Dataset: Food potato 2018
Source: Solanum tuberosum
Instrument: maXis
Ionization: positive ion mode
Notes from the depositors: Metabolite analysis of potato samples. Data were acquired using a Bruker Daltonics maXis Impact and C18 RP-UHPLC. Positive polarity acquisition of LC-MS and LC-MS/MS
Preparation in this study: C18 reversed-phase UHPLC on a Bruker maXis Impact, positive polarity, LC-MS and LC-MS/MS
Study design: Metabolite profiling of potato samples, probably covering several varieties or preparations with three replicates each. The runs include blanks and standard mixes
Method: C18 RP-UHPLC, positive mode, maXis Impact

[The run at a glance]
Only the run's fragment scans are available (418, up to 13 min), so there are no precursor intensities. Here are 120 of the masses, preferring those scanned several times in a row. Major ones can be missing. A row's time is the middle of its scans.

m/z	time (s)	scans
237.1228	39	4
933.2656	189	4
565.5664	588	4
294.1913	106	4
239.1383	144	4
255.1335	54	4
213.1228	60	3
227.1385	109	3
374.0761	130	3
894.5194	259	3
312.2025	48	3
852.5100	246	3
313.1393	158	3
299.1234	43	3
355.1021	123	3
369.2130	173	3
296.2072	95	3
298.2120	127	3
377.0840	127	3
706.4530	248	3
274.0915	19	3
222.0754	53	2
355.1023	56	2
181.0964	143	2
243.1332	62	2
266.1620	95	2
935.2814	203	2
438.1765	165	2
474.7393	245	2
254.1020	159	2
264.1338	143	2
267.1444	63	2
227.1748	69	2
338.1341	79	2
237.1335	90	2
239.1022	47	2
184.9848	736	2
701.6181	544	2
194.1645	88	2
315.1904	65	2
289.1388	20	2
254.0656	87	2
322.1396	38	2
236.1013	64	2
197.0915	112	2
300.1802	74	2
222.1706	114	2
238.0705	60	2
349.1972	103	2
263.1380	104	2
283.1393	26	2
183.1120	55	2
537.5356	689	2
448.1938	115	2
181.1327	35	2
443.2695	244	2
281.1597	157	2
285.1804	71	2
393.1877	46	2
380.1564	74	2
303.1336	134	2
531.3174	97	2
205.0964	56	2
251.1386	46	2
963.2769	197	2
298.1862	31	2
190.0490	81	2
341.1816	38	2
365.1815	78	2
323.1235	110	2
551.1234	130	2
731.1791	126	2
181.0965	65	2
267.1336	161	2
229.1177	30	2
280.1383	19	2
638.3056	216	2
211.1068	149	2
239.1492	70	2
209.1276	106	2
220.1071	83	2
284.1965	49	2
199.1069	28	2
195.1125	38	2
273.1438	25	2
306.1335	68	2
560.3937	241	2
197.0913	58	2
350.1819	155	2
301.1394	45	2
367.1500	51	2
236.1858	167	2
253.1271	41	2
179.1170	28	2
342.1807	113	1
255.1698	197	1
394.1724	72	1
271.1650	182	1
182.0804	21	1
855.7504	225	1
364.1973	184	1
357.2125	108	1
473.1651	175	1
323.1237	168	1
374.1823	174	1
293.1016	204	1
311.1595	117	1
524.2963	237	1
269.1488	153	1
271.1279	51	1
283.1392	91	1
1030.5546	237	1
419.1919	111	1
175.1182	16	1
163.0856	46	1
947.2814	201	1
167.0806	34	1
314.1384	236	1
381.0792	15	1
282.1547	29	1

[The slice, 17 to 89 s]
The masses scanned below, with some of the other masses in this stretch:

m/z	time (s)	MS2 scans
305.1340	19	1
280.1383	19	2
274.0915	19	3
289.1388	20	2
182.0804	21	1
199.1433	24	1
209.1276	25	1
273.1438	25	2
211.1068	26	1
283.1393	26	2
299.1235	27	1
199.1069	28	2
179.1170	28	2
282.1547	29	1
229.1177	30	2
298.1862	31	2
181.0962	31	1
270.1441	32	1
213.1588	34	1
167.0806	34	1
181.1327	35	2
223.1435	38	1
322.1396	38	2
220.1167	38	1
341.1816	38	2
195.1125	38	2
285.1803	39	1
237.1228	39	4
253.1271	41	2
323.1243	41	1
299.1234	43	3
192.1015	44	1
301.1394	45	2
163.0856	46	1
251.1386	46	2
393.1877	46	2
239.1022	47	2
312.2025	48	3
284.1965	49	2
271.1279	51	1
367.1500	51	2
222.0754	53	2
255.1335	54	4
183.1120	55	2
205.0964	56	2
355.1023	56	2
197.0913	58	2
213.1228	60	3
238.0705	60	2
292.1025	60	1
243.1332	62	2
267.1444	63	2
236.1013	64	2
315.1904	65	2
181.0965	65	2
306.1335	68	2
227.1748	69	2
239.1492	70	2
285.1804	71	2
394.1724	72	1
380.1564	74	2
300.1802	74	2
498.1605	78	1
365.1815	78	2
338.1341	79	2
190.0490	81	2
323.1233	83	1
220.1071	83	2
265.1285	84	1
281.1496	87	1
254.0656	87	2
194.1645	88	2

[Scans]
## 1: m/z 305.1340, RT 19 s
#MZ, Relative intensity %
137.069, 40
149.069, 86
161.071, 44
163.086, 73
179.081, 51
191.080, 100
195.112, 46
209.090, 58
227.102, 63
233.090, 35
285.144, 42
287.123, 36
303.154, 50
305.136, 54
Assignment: Level 3: C12H20N2O7 | [M+H]+ | Deoxyfructosazine or isomer | OCC(O)C(O)Cc1cnc(C(O)C(O)C(O)CO)cn1.
Fragment ions:
137.069 = C7H9N2O+
149.069 = C8H9N2O+
161.071 = C9H9N2O+
163.086 = C9H11N2O+
179.081 = C9H11N2O2+
191.080 = C10H11N2O2+
209.090 = C10H13N2O3+
227.102 = C10H15N2O4+ loss of C2H6O3
233.090 = C12H13N2O3+
287.123 = C12H19N2O6+ loss of H2O
305.136 = precursor

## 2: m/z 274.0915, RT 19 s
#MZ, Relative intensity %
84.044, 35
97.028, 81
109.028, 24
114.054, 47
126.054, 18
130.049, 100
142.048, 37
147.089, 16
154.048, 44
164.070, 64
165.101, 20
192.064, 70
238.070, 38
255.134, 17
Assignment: Likely formula C11H15NO7 ([M+H]+, ion C11H16NO7+).
Fragment ions:
84.044 = C4H6NO+
97.028 = C5H5O2+
109.028 = C6H5O2+
114.054 = C5H8NO2+
126.054 = C6H8NO2+
130.049 = C5H8NO3+
142.048 = C6H8NO3+
154.048 = C7H8NO3+
164.070 = C9H10NO2+
192.064 = C10H10NO3+
238.070 = C11H12NO5+ loss of 2 H2O
Chance of each structure for C11H17NO8 [M+H-H2O]+:
O=C(O)C1CCC(=O)N1CC1(O)OCC(O)C(O)C1O, p=0.08
N-Fructosyl pyroglutamate, O=C(O)C1CCC(=O)N1CC1(O)OC(CO)C(O)C1O, p=0.07
not listed, p=0.85

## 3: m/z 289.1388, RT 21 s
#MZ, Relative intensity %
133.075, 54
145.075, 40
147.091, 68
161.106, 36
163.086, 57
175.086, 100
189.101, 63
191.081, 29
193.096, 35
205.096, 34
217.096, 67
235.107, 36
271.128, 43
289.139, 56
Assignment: Likely formula C12H20N2O6 ([M+H]+, ion C12H21N2O6+).
Fragment ions:
133.075 = C8H9N2+
145.075 = C9H9N2+
147.091 = C9H11N2+
161.106 = C10H13N2+
163.086 = C9H11N2O+
175.086 = C10H11N2O+
189.101 = C11H13N2O+
191.081 = C10H11N2O2+
193.096 = C10H13N2O2+
205.096 = C11H13N2O2+
217.096 = C12H13N2O2+
235.107 = C12H15N2O3+ loss of 3 H2O
271.128 = C12H19N2O5+ loss of H2O
289.139 = precursor
Chance of each structure for C12H20N2O6 [M+H]+:
4-[6-(2,3,4-trihydroxybutyl)pyrazin-2-yl]butane-1,2,3-triol, OCC(O)C(O)Cc1cncc(CC(O)C(O)CO)n1, p=0.09
4-[5-(2,3,4-trihydroxybutyl)pyrazin-2-yl]butane-1,2,3-triol, OCC(O)C(O)Cc1cnc(CC(O)C(O)CO)cn1 (in silico), p=0.06
not listed, p=0.85

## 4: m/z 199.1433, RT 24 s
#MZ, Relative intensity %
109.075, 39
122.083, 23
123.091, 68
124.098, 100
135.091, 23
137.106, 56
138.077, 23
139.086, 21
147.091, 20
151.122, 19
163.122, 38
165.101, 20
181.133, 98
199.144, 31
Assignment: The ion is C10H19N2O2+.
Fragment ions:
109.075 = C6H9N2+ loss of C4H10O2
123.091 = C7H11N2+ loss of C3H8O2
135.091 = C8H11N2+
137.106 = C8H13N2+ loss of C2H6O2
139.086 = C7H11N2O+ loss of C3H8O
147.091 = C9H11N2+
151.122 = C9H15N2+ loss of CH4O2
163.122 = C10H15N2+ loss of 2 H2O
165.101 = C9H13N2O+
181.133 = C10H17N2O+ loss of H2O
199.144 = precursor

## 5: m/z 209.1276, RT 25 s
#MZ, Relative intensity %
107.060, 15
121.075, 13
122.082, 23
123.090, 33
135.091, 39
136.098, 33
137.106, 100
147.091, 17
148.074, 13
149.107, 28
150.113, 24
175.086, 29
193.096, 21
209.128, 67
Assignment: The ion is C11H17N2O2+.
Fragment ions:
107.060 = C6H7N2+
121.075 = C7H9N2+ loss of C4H8O2
123.090 = C7H11N2+ loss of C4H6O2
135.091 = C8H11N2+ loss of C3H6O2
137.106 = C8H13N2+ loss of C3H4O2
147.091 = C9H11N2+ loss of C2H6O2
148.074 = C9H10NO+ loss of C2H7NO
149.107 = C9H13N2+ loss of C2H4O2
175.086 = C10H11N2O+
193.096 = C10H13N2O2+ loss of CH4
209.128 = precursor

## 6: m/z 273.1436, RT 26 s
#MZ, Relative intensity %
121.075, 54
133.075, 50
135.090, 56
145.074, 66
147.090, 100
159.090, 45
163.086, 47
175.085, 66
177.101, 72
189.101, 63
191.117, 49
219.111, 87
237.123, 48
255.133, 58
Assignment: Likely formula C12H20N2O5 ([M+H]+, ion C12H21N2O5+).
Fragment ions:
121.075 = C7H9N2+
133.075 = C8H9N2+
135.090 = C8H11N2+
145.074 = C9H9N2+
147.090 = C9H11N2+
159.090 = C10H11N2+
163.086 = C9H11N2O+
175.085 = C10H11N2O+
177.101 = C10H13N2O+
189.101 = C11H13N2O+
191.117 = C11H15N2O+
219.111 = C12H15N2O2+ loss of 3 H2O
237.123 = C12H17N2O3+ loss of 2 H2O
255.133 = C12H19N2O4+ loss of H2O
Chance of each structure for C12H20N2O5 [M+H]+:
4-[5-(3,4-dihydroxybutyl)pyrazin-2-yl]butane-1,2,3-triol, OCC(O)CCc1cnc(CC(O)C(O)CO)cn1, p=0.18
not listed, p=0.82

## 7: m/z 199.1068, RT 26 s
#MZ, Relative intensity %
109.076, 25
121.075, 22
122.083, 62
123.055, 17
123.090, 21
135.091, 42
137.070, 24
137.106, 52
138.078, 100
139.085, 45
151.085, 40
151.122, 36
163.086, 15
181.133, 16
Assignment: Likely formula C9H14N2O3 ([M+H]+, ion C9H15N2O3+).
Fragment ions:
109.076 = C6H9N2+ loss of C3H6O3
121.075 = C7H9N2+ loss of C2H6O3
123.055 = C6H7N2O+ loss of C3H8O2
123.090 = C7H11N2+ loss of C2H4O3
135.091 = C8H11N2+ loss of CH2O2 + H2O
137.070 = C7H9N2O+ loss of C2H6O2
137.106 = C8H13N2+ loss of CH2O3
139.085 = C7H11N2O+ loss of C2H4O2
151.085 = C8H11N2O+ loss of CH4O2
163.086 = C9H11N2O+ loss of 2 H2O

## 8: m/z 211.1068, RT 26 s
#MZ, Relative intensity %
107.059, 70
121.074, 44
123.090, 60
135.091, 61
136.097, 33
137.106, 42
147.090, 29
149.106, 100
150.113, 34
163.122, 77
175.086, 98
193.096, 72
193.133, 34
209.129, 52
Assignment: Tentative composition C10H15N2O3+.
Fragment ions:
107.059 = C6H7N2+
121.074 = C7H9N2+ loss of C3H6O3
123.090 = C7H11N2+ loss of C3H4O3
135.091 = C8H11N2+ loss of C2H4O3
137.106 = C8H13N2+ loss of C2H2O3
147.090 = C9H11N2+ loss of CH2O2 + H2O
149.106 = C9H13N2+ loss of CH2O3
175.086 = C10H11N2O+ loss of 2 H2O
193.096 = C10H13N2O2+ loss of H2O

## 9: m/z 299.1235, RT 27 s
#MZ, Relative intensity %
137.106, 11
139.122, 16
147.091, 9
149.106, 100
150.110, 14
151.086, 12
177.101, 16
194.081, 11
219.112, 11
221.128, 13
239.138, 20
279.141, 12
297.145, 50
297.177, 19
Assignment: Tentative composition C13H19N2O6+. This scan alone may not settle the call.
Fragment ions:
137.106 = C8H13N2+
139.122 = C8H15N2+
147.091 = C9H11N2+
149.106 = C9H13N2+
151.086 = C8H11N2O+
177.101 = C10H13N2O+
194.081 = C10H12NO3+
219.112 = C12H15N2O2+ loss of CH4O4
221.128 = C12H17N2O2+ loss of CH2O4

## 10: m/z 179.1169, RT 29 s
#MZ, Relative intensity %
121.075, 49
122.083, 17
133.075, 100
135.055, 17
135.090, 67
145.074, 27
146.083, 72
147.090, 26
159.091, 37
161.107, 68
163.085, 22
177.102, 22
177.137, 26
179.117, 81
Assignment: The ion is C10H15N2O+.
Fragment ions:
121.075 = C7H9N2+ loss of C3H6O
133.075 = C8H9N2+ loss of C2H6O
135.055 = C7H7N2O+ loss of C3H8
135.090 = C8H11N2+ loss of C2H4O
145.074 = C9H9N2+
147.090 = C9H11N2+ loss of CH4O
161.107 = C10H13N2+ loss of H2O
163.085 = C9H11N2O+ loss of CH4
179.117 = precursor

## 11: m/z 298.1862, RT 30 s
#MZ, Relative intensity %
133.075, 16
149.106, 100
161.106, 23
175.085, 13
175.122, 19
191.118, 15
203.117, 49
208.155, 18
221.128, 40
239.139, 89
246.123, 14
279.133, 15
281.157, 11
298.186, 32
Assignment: Tentative composition C13H24N5O3+.
Fragment ions:
133.075 = C8H9N2+
149.106 = C9H13N2+
161.106 = C10H13N2+
175.085 = C10H11N2O+
175.122 = C11H15N2+
191.118 = C11H15N2O+
203.117 = C12H15N2O+
208.155 = C10H18N5+ loss of C3H6O3
221.128 = C12H17N2O2+ loss of CH7N3O
239.139 = C12H19N2O3+ loss of CH5N3
281.157 = C13H21N4O3+ loss of NH3
298.186 = precursor

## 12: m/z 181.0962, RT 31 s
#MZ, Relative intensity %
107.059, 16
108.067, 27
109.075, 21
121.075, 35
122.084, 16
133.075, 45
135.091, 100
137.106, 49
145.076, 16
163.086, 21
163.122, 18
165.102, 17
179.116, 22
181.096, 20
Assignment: Appears at about the same time as scan 7, and together they fit one molecule, C9H14N2O3, as [M+H]+ there and [M+H-H2O]+ here. That would make the ion C9H13N2O2+.
Fragment ions:
107.059 = C6H7N2+ loss of C3H6O2
109.075 = C6H9N2+ loss of C3H4O2
121.075 = C7H9N2+ loss of C2H4O2
133.075 = C8H9N2+ loss of CH4O2
135.091 = C8H11N2+ loss of CH2O2
137.106 = C8H13N2+ loss of CO2
145.076 = C9H9N2+ loss of 2 H2O
163.086 = C9H11N2O+ loss of H2O
181.096 = precursor

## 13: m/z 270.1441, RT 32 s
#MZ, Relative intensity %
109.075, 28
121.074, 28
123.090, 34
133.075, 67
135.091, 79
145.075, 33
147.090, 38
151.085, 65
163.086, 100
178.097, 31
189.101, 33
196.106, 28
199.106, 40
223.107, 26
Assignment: Likely formula C12H19N3O4 ([M+H]+, ion C12H20N3O4+).
Fragment ions:
109.075 = C6H9N2+
121.074 = C7H9N2+
123.090 = C7H11N2+
133.075 = C8H9N2+
135.091 = C8H11N2+
145.075 = C9H9N2+
147.090 = C9H11N2+
151.085 = C8H11N2O+
163.086 = C9H11N2O+
178.097 = C9H12N3O+ loss of C3H8O3
189.101 = C11H13N2O+
196.106 = C9H14N3O2+ loss of C3H6O2
199.106 = C9H15N2O3+ loss of C3H5NO
223.107 = C11H15N2O3+ loss of CH5NO

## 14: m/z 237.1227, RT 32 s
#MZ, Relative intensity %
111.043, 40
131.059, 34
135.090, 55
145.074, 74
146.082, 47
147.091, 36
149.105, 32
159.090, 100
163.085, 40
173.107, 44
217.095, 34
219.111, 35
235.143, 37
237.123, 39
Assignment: Likely formula C12H16N2O3 ([M+H]+, ion C12H17N2O3+).
Fragment ions:
111.043 = C6H7O2+
131.059 = C8H7N2+
135.090 = C8H11N2+
145.074 = C9H9N2+ loss of C3H8O3
147.091 = C9H11N2+ loss of C3H6O3
149.105 = C9H13N2+ loss of C3H4O3
159.090 = C10H11N2+ loss of C2H6O3
163.085 = C9H11N2O+ loss of C3H6O2
173.107 = C11H13N2+ loss of CH2O2 + H2O
219.111 = C12H15N2O2+ loss of H2O
237.123 = precursor

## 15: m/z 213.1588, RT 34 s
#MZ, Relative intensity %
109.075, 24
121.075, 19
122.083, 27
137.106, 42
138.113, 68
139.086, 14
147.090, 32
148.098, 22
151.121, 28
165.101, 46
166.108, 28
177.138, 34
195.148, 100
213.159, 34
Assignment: The ion is C11H21N2O2+.
Fragment ions:
109.075 = C6H9N2+
137.106 = C8H13N2+ loss of C3H8O2
139.086 = C7H11N2O+ loss of C4H10O
147.090 = C9H11N2+
151.121 = C9H15N2+ loss of C2H6O2
165.101 = C9H13N2O+
177.138 = C11H17N2+ loss of 2 H2O
195.148 = C11H19N2O+ loss of H2O
213.159 = precursor

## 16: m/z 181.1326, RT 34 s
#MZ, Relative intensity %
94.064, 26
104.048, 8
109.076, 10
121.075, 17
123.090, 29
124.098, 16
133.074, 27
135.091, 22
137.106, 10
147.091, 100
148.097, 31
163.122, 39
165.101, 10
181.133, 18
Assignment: Likely formula C10H16N2O ([M+H]+, ion C10H17N2O+).
Fragment ions:
94.064 = C6H8N+ loss of C4H9NO
104.048 = C7H6N+
109.076 = C6H9N2+ loss of C4H8O
121.075 = C7H9N2+ loss of C3H8O
123.090 = C7H11N2+ loss of C3H6O
133.074 = C8H9N2+
135.091 = C8H11N2+ loss of C2H6O
137.106 = C8H13N2+ loss of C2H4O
147.091 = C9H11N2+
163.122 = C10H15N2+ loss of H2O
165.101 = C9H13N2O+ loss of CH4
181.133 = precursor

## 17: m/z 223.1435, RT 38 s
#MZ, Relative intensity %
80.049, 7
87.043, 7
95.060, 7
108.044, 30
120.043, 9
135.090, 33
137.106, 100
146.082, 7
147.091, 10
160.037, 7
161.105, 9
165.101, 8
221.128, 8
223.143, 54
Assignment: The ion is C12H19N2O2+.
Fragment ions:
80.049 = C5H6N+
87.043 = C4H7O2+
95.060 = C5H7N2+
108.044 = C6H6NO+
120.043 = C7H6NO+
135.090 = C8H11N2+ loss of C4H8O2
137.106 = C8H13N2+ loss of C4H6O2
147.091 = C9H11N2+ loss of C3H8O2
161.105 = C10H13N2+ loss of C2H6O2
165.101 = C9H13N2O+ loss of C3H6O
223.143 = precursor

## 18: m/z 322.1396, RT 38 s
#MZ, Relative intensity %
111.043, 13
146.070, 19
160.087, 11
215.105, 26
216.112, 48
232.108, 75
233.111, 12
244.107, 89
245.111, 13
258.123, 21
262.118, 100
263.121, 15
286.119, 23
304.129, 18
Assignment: Likely formula C15H19N3O5 ([M+H]+, ion C15H20N3O5+).
Fragment ions:
111.043 = C6H7O2+
146.070 = C8H8N3+
160.087 = C9H10N3+
215.105 = C14H15O2+
216.112 = C12H14N3O+
232.108 = C12H14N3O2+ loss of C3H6O3
244.107 = C13H14N3O2+ loss of C2H6O3
258.123 = C14H16N3O2+ loss of CH2O2 + H2O
262.118 = C13H16N3O3+ loss of C2H4O2
286.119 = C15H16N3O3+ loss of 2 H2O
304.129 = C15H18N3O4+ loss of H2O

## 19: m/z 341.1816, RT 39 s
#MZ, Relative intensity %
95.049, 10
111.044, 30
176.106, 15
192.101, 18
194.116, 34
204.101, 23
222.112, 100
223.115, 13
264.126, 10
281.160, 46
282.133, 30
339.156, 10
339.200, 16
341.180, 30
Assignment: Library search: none. Candidate ion formulas, none certain: C15H25N4O5+ 0.39. Mass differences fit C2H4O2 to 281.160.

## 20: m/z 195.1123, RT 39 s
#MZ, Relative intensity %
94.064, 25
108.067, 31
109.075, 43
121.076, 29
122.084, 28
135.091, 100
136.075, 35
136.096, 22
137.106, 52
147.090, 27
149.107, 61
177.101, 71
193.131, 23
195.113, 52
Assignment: Likely formula C10H14N2O2 ([M+H]+, ion C10H15N2O2+).
Fragment ions:
94.064 = C6H8N+
109.075 = C6H9N2+ loss of C4H6O2
121.076 = C7H9N2+ loss of C3H6O2
135.091 = C8H11N2+ loss of C2H4O2
136.075 = C8H10NO+ loss of C2H5NO
137.106 = C8H13N2+ loss of C2H2O2
147.090 = C9H11N2+ loss of CH4O2
149.107 = C9H13N2+ loss of CH2O2
177.101 = C10H13N2O+ loss of H2O
195.113 = precursor

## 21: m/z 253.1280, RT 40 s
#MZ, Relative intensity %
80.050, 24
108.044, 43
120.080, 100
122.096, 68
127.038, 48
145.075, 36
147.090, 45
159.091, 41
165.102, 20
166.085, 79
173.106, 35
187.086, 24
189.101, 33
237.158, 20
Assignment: Tentative composition C11H17N4O3+. This scan alone may not settle the call.
Fragment ions:
80.050 = C5H6N+
108.044 = C6H6NO+
120.080 = C8H10N+
122.096 = C8H12N+
127.038 = C6H7O3+
145.075 = C9H9N2+
147.090 = C9H11N2+
159.091 = C10H11N2+ loss of CH6N2O3
165.102 = C9H13N2O+ loss of C2H4N2O2
166.085 = C9H12NO2+ loss of C2H5N3O

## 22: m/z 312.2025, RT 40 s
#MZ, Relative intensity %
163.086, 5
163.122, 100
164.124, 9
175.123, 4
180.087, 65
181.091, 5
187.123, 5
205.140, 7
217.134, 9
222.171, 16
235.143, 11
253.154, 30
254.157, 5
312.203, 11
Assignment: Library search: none. Formula: undetermined.

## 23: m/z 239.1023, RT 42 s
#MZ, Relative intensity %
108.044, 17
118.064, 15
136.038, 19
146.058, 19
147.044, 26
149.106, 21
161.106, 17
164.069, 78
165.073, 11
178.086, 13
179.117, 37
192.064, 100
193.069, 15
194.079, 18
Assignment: Likely formula C11H14N2O4 ([M+H]+, ion C11H15N2O4+).
Fragment ions:
108.044 = C6H6NO+
118.064 = C8H8N+
136.038 = C7H6NO2+
146.058 = C9H8NO+ loss of C2H7NO3
147.044 = C9H7O2+ loss of C2H8N2O2
149.106 = C9H13N2+ loss of C2H2O4
161.106 = C10H13N2+ loss of CH2O4
164.069 = C9H10NO2+ loss of C2H5NO2
178.086 = C10H12NO2+ loss of CH3NO2
192.064 = C10H10NO3+ loss of CH5NO
194.079 = C10H12NO3+ loss of CH3NO

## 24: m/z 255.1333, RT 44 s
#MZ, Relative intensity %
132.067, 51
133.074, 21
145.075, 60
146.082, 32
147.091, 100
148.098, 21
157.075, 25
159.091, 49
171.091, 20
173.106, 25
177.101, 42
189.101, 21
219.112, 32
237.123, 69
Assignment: Likely formula C12H18N2O4 ([M+H]+, ion C12H19N2O4+).
Fragment ions:
133.074 = C8H9N2+
145.075 = C9H9N2+
147.091 = C9H11N2+
157.075 = C10H9N2+
159.091 = C10H11N2+
171.091 = C11H11N2+
173.106 = C11H13N2+
177.101 = C10H13N2O+ loss of C2H6O3
189.101 = C11H13N2O+
219.112 = C12H15N2O2+ loss of 2 H2O
237.123 = C12H17N2O3+ loss of H2O

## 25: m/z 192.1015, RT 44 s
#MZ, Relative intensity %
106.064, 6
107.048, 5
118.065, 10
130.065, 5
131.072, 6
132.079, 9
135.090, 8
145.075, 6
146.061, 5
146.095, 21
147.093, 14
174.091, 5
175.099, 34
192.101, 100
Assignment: The ion is C11H14NO2+.
Fragment ions:
106.064 = C7H8N+ loss of C4H6O2
107.048 = C7H7O+ loss of C4H7NO
118.065 = C8H8N+ loss of C3H6O2
130.065 = C9H8N+ loss of C2H6O2
132.079 = C9H10N+ loss of C2H4O2
146.095 = C10H12N+ loss of CH2O2
174.091 = C11H12NO+ loss of H2O
192.101 = precursor

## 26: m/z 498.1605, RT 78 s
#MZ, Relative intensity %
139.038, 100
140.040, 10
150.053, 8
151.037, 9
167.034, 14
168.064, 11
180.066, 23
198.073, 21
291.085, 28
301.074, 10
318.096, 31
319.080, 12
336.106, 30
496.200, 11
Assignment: Likely formula C22H27NO12 ([M+H]+, ion C22H28NO12+).
Fragment ions:
139.038 = C7H7O3+
150.053 = C8H8NO2+
151.037 = C8H7O3+
167.034 = C8H7O4+
168.064 = C8H10NO3+
180.066 = C9H10NO3+
198.073 = C9H12NO4+
291.085 = C15H15O6+
301.074 = C9H17O11+
318.096 = C16H16NO6+
319.080 = C16H15O7+
336.106 = C16H18NO7+

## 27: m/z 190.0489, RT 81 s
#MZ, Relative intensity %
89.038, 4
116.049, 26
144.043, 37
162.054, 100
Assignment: [M+H]+ of C10H7NO3, probably Kynurenic acid, O=C(O)c1cc(=O)c2ccccc2[nH]1.
Fragment ions:
89.038 = C7H5+
116.049 = C8H6N+ loss of C2H2O3
144.043 = C9H6NO+ loss of CH2O2
162.054 = C9H8NO2+ loss of CO
Chance of each structure for C10H7NO3 [M+H]+:
Kynurenic acid, O=C(O)c1cc(=O)c2ccccc2[nH]1, p=0.78
8-hydroxy-2-quinolinecarboxylic acid, O=C(O)c1ccc2cccc(O)c2n1, p=0.05
not listed, p=0.17

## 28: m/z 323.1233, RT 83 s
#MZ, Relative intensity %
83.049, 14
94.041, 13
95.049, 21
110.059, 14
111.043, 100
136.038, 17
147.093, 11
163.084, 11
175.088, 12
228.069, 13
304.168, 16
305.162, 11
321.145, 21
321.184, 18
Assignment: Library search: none. Formula: undetermined. Mass differences fit C6H8O6 to 147.093.

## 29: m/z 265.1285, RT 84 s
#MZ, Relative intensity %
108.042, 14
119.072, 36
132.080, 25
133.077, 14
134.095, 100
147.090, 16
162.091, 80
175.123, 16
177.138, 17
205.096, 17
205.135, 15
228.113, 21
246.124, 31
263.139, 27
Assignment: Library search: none. Candidate ion formulas, none certain: C12H17N4O3+ 0.41.

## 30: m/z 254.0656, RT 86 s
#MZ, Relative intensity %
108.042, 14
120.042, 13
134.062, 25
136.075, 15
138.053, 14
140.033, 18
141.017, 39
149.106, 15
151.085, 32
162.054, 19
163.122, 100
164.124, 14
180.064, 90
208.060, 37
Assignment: Likely formula C11H11NO6 ([M+H]+, ion C11H12NO6+).
Fragment ions:
108.042 = C6H6NO+
120.042 = C7H6NO+
136.075 = C8H10NO+
138.053 = C7H8NO2+
140.033 = C6H6NO3+
141.017 = C6H5O4+
162.054 = C9H8NO2+ loss of C2H4O4
180.064 = C9H10NO3+ loss of C2H2O3
208.060 = C10H10NO4+ loss of CH2O2

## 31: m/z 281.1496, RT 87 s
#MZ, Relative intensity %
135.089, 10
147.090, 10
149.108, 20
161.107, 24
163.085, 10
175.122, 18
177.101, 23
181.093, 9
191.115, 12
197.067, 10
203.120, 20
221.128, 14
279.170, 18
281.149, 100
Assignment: Tentative composition C14H21N2O4+.
Fragment ions:
135.089 = C8H11N2+
147.090 = C9H11N2+
149.108 = C9H13N2+
161.107 = C10H13N2+
163.085 = C9H11N2O+
175.122 = C11H15N2+
177.101 = C10H13N2O+
191.115 = C11H15N2O+ loss of C3H6O3
221.128 = C12H17N2O2+ loss of C2H4O2
281.149 = precursor

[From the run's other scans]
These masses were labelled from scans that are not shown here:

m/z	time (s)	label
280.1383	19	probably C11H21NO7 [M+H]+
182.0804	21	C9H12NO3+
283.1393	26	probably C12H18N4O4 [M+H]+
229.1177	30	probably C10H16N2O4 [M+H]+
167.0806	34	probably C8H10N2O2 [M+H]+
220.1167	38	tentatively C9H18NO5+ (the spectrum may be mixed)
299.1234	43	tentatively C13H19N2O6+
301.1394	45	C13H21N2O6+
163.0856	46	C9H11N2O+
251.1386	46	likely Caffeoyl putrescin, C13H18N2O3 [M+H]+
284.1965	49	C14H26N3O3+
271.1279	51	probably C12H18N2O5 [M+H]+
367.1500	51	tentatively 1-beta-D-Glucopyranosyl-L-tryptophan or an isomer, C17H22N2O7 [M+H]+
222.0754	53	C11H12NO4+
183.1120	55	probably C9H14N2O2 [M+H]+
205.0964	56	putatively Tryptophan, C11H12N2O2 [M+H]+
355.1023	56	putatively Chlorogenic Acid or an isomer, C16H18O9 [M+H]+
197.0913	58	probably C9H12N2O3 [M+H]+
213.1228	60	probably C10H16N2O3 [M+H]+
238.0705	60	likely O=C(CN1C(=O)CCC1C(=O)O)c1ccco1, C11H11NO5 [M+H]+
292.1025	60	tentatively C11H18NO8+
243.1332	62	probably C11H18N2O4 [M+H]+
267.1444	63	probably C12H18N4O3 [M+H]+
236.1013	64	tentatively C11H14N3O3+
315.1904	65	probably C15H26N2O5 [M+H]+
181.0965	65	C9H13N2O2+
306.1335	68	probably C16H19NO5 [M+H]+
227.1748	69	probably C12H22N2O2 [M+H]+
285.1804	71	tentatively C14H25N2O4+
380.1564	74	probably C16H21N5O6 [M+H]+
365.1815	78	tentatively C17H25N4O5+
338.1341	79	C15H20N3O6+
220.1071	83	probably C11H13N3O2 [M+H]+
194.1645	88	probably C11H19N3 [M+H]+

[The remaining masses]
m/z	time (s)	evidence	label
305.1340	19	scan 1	tentatively Deoxyfructosazine or an isomer, C12H20N2O7 [M+H]+
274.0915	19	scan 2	probably C11H15NO7 [M+H]+
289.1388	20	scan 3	probably C12H20N2O6 [M+H]+
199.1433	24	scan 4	C10H19N2O2+
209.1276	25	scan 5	C11H17N2O2+
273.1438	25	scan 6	probably C12H20N2O5 [M+H]+
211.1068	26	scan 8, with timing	probably [M+H-H2O]+ of the molecule that gives 229.1177 (C10H16N2O4)
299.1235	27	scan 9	tentatively C13H19N2O6+
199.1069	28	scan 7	probably C9H14N2O3 [M+H]+
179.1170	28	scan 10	C10H15N2O+
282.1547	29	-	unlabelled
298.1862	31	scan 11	tentatively C13H24N5O3+
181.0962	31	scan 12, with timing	probably [M+H-H2O]+ of the molecule that gives 199.1069 (C9H14N2O3)
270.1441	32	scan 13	probably C12H19N3O4 [M+H]+
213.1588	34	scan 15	C11H21N2O2+
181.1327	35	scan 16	probably C10H16N2O [M+H]+
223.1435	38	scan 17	C12H19N2O2+
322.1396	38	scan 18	probably C15H19N3O5 [M+H]+
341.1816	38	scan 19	unlabelled
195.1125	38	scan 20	probably C10H14N2O2 [M+H]+
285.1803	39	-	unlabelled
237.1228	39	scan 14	probably C12H16N2O3 [M+H]+
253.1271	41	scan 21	tentatively C11H17N4O3+
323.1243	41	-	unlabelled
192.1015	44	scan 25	C11H14NO2+
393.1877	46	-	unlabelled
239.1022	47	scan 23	probably C11H14N2O4 [M+H]+
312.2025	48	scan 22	unlabelled
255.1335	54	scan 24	probably C12H18N2O4 [M+H]+
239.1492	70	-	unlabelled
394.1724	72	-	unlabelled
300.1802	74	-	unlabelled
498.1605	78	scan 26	probably C22H27NO12 [M+H]+
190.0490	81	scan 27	likely Kynurenic acid, C10H7NO3 [M+H]+
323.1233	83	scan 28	unlabelled
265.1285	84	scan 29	unlabelled
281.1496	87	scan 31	tentatively C14H21N2O4+
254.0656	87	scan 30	probably C11H11NO6 [M+H]+

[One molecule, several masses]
- At 28 s, 2 masses probably come from one molecule, C9H14N2O3: 199.1069 [M+H]+ and 181.0962 [M+H-H2O]+.
- At 30 s, 2 masses probably come from one molecule, C10H16N2O4: 229.1177 [M+H]+ and 211.1068 [M+H-H2O]+.